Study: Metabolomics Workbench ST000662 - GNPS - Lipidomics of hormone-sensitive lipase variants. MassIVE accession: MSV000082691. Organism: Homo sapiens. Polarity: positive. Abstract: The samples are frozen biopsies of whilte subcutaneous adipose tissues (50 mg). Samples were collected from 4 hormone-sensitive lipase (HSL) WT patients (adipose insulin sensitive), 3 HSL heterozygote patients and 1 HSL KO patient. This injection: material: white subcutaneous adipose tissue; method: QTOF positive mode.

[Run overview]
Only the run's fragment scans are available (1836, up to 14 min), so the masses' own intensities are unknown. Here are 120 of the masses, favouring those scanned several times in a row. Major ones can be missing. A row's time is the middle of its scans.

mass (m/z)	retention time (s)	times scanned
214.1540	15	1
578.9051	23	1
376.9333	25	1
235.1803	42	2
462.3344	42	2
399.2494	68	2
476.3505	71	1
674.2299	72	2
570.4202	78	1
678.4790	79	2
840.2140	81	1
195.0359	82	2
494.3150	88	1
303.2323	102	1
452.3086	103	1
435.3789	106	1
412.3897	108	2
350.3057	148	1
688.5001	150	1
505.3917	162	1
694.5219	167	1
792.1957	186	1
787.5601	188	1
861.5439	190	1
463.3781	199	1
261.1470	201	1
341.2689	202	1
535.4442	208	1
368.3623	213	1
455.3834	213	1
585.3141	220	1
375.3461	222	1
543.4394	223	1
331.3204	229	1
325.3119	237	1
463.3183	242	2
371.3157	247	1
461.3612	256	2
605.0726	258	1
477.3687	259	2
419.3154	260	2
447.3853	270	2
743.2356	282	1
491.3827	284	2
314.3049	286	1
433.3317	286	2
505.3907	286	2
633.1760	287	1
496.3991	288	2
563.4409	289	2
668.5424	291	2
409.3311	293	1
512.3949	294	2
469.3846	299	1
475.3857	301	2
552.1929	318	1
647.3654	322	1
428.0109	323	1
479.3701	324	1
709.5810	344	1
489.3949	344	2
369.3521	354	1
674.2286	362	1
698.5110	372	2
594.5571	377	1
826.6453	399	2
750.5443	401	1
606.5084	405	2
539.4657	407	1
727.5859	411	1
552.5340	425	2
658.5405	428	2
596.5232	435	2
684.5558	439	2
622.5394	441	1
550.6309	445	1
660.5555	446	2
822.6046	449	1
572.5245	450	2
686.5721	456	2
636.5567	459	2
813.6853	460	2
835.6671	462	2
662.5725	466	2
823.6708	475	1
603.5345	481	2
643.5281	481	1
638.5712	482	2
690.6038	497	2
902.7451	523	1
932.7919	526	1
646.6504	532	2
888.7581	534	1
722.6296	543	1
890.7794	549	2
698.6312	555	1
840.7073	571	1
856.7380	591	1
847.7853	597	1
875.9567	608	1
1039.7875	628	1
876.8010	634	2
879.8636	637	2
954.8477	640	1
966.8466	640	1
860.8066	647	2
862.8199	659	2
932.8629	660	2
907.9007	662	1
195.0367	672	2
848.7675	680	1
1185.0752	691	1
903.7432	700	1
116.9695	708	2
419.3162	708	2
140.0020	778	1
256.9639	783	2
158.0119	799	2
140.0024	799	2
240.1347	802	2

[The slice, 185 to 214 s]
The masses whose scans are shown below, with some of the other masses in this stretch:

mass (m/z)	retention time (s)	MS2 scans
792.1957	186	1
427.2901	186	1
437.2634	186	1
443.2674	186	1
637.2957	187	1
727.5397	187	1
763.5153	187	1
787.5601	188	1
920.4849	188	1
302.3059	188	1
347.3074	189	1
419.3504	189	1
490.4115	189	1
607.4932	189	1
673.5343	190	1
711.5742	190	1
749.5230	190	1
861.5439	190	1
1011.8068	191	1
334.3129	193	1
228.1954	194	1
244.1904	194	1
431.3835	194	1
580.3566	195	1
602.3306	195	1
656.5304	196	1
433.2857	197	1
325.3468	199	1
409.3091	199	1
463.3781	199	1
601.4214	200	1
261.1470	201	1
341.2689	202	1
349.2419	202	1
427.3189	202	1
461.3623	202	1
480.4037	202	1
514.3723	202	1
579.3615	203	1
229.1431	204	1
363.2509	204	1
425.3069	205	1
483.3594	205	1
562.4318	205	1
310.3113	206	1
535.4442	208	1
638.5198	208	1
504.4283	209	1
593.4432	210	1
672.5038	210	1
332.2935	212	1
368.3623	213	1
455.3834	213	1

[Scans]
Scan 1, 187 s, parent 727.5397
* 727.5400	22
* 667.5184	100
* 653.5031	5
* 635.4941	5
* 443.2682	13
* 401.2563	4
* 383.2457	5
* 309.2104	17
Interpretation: Precursor loses C2H4O2 to 667.5184. Candidate ion formulas, none certain: C40H76N2O7P+, score 0.21.

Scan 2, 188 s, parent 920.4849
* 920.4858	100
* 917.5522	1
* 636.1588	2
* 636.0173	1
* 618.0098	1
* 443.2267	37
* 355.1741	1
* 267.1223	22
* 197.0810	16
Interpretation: Ion C44H74NO19+, likely [M+NH4]+ of C44H70O19; structure open.
Fragment ions:
- 920.4858 = precursor
- 443.2267 = C22H35O9+
- 267.1223 = C14H19O5+
- 197.0810 = C10H13O4+
Possible structures for C44H70O19 [M+NH4]+ (probability):
- CC(C)C(=O)OCC1OC(OC2(COC(=O)C(C)C)OC(COC(=O)C(C)C)C(OC(=O)C(C)C)C2OC(=O)C(C)C)C(OC(=O)C(C)C)C(OC(=O)C(C)C)C1OC(=O)C(C)C: 0.15
- CC(C)C(=O)OCC1OC(OC2C(COC(=O)C(C)C)OC(OC(=O)C(C)C)C(OC(=O)C(C)C)C2OC(=O)C(C)C)C(OC(=O)C(C)C)C(OC(=O)C(C)C)C1OC(=O)C(C)C: 0.08
- CCCC(=O)OCC1OC(OC2C(COC(=O)CCC)OC(COC(=O)CCC)(OC(=O)CCC)C2OC(=O)CCC)C(OC(=O)CCC)C(OC(=O)CCC)C1OC(=O)CCC: 0.08
- CC(C)C(=O)OCC1OC(OC2OC(COC(=O)C(C)C)C(OC(=O)C(C)C)C(OC(=O)C(C)C)C2OC(=O)C(C)C)C(OC(=O)C(C)C)C(OC(=O)C(C)C)C1OC(=O)C(C)C: 0.07
- CCCC(=O)OCC1OC(OC2(COC(=O)CCC)OC(COC(=O)CCC)C(OC(=O)CCC)C2OC(=O)CCC)C(OC(=O)CCC)C(OC(=O)CCC)C1OC(=O)CCC: 0.06
- something else: 0.56

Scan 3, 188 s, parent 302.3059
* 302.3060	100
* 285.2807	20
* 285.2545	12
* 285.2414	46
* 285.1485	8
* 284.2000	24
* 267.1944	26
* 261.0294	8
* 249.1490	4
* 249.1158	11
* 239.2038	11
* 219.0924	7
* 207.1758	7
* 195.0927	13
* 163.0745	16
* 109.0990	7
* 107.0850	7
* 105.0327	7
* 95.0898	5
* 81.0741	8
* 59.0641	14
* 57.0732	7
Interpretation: Tentative composition C18H40NO2+.

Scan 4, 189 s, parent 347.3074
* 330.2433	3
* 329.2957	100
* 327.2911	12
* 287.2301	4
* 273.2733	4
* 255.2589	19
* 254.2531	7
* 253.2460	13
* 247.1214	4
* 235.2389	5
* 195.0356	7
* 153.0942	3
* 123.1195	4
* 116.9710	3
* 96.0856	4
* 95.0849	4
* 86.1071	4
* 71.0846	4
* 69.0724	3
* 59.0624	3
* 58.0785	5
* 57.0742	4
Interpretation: Candidate ion formulas, none certain: C22H39N2O+, score 0.35.

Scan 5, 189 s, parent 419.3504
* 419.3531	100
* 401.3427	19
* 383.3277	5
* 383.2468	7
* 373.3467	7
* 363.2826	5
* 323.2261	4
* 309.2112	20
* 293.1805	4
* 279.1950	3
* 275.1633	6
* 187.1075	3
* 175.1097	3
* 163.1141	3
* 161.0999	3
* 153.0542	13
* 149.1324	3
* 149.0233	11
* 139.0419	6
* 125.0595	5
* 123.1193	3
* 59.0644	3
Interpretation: Tentative composition C27H47O3+. A better scan would help confirm this.

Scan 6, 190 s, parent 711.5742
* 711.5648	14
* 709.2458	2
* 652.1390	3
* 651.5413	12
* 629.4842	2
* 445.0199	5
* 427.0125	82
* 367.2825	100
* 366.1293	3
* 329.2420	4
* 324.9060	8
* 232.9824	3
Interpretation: Tentative composition C40H80NaO8+.
Fragment ions:
- 367.2825 = C20H40NaO4+

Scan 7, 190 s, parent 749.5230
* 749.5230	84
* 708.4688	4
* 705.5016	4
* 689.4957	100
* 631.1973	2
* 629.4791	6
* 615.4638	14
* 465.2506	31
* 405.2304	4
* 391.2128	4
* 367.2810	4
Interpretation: Candidate ion formulas, none certain: C42H74N2O7P+, score 0.11.

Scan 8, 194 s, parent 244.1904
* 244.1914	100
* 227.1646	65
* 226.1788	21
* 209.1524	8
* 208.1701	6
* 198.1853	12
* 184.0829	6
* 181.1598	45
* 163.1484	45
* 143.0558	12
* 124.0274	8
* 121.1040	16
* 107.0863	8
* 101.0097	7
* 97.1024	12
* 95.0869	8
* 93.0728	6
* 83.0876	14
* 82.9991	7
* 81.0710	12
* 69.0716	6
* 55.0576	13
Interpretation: Precursor loses NH3 to 227.1646, CH2O2 to 198.1853. Candidate ion formulas, none certain: C13H26NO3+, score 0.93. The first would be C13H25NO3 as [M+H]+. Under C13H26NO3+: assigned ions: 227.1646 C13H23O3+, 208.1701 C13H22NO+, 198.1853 C12H24NO+, 181.1598 C12H21O+, 163.1484 C12H19+, 107.0863 C8H11+, 81.0710 C6H9+.

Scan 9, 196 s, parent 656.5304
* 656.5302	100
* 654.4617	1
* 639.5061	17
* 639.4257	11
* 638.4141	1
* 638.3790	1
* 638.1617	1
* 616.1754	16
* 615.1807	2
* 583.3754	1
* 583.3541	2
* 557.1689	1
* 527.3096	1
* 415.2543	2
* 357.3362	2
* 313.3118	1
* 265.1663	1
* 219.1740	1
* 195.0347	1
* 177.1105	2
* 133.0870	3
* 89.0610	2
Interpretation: Precursor loses NH3 to 639.5061. By mass alone: 133.0870 C6H13O3+. Commonly read as 133.0870 (polyethylene glycol unit), though other structures fit.

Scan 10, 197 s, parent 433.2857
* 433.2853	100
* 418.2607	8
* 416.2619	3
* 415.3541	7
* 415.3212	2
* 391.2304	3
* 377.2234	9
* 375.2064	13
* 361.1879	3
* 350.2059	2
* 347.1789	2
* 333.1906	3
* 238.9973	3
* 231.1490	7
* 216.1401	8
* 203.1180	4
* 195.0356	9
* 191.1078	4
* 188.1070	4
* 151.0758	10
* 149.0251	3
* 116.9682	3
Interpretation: Precursor loses NH3 to 416.2619, C4H8 to 377.2234.

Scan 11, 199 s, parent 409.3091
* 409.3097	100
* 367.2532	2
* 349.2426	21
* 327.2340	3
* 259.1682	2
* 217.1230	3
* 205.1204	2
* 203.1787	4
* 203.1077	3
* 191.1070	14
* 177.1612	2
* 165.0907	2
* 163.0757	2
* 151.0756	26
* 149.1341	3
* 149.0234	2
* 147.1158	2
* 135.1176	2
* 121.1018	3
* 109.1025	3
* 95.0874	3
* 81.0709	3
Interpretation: By mass alone: 135.1176 C10H15+, 121.1018 C9H13+, 81.0709 C6H9+. Candidate ion formulas, none certain: C20H45N2O4S+, score 0.23.

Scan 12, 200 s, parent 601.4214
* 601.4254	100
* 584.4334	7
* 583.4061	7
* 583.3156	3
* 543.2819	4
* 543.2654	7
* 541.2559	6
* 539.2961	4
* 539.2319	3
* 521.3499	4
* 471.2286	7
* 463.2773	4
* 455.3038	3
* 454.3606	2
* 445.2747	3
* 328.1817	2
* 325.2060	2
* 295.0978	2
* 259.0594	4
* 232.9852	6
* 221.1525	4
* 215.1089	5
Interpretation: Tentative composition C40H57O4+. This spectrum alone may not be enough to confirm it.

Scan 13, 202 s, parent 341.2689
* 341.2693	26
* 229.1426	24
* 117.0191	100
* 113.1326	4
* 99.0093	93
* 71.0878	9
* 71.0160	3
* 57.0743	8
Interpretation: The ion is C20H37O4+. This ion alone may not settle the call.

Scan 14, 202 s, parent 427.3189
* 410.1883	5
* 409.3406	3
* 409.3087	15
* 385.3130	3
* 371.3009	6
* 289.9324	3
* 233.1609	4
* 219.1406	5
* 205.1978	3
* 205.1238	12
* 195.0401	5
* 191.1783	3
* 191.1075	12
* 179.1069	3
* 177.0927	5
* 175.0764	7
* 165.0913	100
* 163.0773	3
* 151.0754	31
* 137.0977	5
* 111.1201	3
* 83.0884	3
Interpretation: Precursor loses H2O to 409.3087. Candidate ion formulas, none certain: C26H44NaO3+, score 0.47.

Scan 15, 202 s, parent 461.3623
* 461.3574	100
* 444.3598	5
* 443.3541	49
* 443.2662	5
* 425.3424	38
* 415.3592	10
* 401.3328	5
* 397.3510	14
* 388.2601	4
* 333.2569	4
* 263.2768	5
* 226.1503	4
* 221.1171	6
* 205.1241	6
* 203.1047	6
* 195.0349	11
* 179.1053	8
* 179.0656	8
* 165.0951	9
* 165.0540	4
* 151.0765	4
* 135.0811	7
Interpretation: Precursor loses H2O to 443.3541, 2 H2O to 425.3424, CH2O2 to 415.3592. By mass alone: 151.0765 C9H11O2+, 135.0811 C9H11O+.

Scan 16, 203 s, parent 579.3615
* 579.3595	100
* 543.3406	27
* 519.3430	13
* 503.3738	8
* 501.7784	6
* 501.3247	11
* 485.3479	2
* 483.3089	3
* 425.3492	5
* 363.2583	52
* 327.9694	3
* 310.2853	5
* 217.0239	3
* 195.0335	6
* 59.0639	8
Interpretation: Precursor loses 2 H2O to 543.3406, C2H4O2 to 519.3430.

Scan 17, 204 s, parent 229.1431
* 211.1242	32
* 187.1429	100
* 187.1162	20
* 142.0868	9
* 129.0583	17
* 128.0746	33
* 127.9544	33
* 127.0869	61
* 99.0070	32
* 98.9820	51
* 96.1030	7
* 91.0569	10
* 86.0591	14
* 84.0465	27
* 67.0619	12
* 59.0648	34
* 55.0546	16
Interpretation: Tentative composition C12H21O4+. A better scan would help confirm this. Some main peaks are unassigned, so the spectrum may be mixed.

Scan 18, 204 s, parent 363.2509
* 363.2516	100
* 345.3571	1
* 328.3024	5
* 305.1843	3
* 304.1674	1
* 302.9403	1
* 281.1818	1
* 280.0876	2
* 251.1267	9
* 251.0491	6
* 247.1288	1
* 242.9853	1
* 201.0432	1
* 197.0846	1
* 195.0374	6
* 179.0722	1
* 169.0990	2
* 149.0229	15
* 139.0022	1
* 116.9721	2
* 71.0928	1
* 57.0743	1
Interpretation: The ion is C20H36NaO4+.

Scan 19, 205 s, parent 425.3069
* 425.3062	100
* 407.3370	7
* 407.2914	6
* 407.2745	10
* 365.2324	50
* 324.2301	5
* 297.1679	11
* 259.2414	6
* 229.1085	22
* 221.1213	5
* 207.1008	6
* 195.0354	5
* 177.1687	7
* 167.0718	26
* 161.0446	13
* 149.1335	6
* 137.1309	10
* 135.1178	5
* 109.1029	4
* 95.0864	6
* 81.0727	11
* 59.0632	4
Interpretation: By mass alone: 149.1335 C11H17+, 135.1178 C10H15+, 95.0864 C7H11+.

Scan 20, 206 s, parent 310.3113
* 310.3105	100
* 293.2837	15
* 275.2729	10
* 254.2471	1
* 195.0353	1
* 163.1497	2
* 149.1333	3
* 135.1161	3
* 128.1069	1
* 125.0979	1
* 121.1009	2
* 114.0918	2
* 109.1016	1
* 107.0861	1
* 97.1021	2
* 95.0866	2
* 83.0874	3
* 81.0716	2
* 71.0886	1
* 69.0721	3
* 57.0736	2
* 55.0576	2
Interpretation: Probably FA 20:1 amide, C20H39NO, as [M+H]+.
Fragment ions:
- 310.3105 = precursor
- 293.2837 = C20H37O+ (NH3 lost)
- 275.2729 = C20H35+ (H2O + NH3 lost)
- 254.2471 = C16H32NO+ (C4H8 lost)
- 149.1333 = C11H17+
- 128.1069 = C7H14NO+ (C13H26 lost)
- 121.1009 = C9H13+
- 114.0918 = C6H12NO+ (C14H28 lost)
- 109.1016 = C8H13+
- 107.0861 = C8H11+
- 97.1021 = C7H13+
- 95.0866 = C7H11+

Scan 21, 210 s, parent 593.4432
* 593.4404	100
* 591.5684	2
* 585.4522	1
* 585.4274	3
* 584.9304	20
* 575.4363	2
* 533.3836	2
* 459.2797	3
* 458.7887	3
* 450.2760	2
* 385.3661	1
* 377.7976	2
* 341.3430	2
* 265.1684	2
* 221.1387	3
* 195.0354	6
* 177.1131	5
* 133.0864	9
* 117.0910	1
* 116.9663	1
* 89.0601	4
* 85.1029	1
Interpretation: By mass alone: 133.0864 C6H13O3+, 89.0601 C4H9O2+. Commonly read as 133.0864 (polyethylene glycol unit), 89.0601 (polyethylene glycol unit), though other structures fit.

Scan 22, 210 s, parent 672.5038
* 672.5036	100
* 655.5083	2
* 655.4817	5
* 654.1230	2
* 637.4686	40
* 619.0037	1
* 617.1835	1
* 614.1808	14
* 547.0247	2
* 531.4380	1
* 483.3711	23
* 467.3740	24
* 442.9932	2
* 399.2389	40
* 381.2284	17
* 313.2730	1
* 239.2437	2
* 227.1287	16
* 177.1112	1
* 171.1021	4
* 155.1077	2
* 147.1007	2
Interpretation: Tentative composition C37H70NO9+.
Fragment ions:
- 672.5036 = precursor
- 655.4817 = C37H67O9+ (NH3 lost)
- 637.4686 = C37H65O8+ (H2O + NH3 lost)
- 483.3711 = C28H51O6+ (C9H19NO3 lost)
- 467.3740 = C28H51O5+
- 399.2389 = C21H35O7+
- 227.1287 = C12H19O4+
- 171.1021 = C9H15O3+

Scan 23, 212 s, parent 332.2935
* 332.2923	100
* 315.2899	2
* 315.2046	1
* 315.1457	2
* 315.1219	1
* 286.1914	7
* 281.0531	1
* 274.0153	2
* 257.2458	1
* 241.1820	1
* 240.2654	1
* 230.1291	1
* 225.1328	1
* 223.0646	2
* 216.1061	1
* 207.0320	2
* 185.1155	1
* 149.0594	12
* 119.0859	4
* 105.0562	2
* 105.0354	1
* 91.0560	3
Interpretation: Tentative composition C20H39NNaO+. This ion alone may not settle the call.

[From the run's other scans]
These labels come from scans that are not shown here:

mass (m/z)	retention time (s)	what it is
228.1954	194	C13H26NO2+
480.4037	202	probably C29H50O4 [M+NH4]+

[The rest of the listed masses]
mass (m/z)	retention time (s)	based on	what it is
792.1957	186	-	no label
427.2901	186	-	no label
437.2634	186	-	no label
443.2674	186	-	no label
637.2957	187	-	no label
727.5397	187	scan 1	no label
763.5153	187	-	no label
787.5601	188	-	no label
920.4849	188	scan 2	probably C44H70O19 [M+NH4]+
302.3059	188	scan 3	tentatively C18H40NO2+
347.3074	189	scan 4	no label
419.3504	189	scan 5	tentatively C27H47O3+
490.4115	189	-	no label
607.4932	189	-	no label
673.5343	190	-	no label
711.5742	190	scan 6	tentatively C40H80NaO8+
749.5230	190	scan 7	no label
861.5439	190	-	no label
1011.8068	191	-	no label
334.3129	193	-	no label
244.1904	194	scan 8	no label
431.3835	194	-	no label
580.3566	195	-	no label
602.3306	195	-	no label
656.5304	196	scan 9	no label
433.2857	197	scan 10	no label
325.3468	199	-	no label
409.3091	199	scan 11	no label
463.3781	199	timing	probably [M+H]+ of the molecule that gives 480.4037 (C29H50O4)
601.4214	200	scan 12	tentatively C40H57O4+
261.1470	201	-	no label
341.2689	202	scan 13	probably C20H37O4+
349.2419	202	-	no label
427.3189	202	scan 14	no label
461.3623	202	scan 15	no label
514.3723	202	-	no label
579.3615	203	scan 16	no label
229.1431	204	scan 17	tentatively C12H21O4+ (the spectrum may be mixed)
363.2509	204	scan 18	probably C20H36NaO4+
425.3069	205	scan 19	no label
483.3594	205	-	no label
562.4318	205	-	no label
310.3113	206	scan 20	likely FA 20:1 amide, C20H39NO [M+H]+
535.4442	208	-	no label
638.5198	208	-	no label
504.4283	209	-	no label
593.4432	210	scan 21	no label
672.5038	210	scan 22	tentatively C37H70NO9+
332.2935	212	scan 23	tentatively C20H39NNaO+
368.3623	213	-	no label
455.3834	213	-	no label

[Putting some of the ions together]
- At 202 s, 2 masses probably come from one molecule, C29H50O4: 480.4037 [M+NH4]+ and 463.3781 [M+H]+.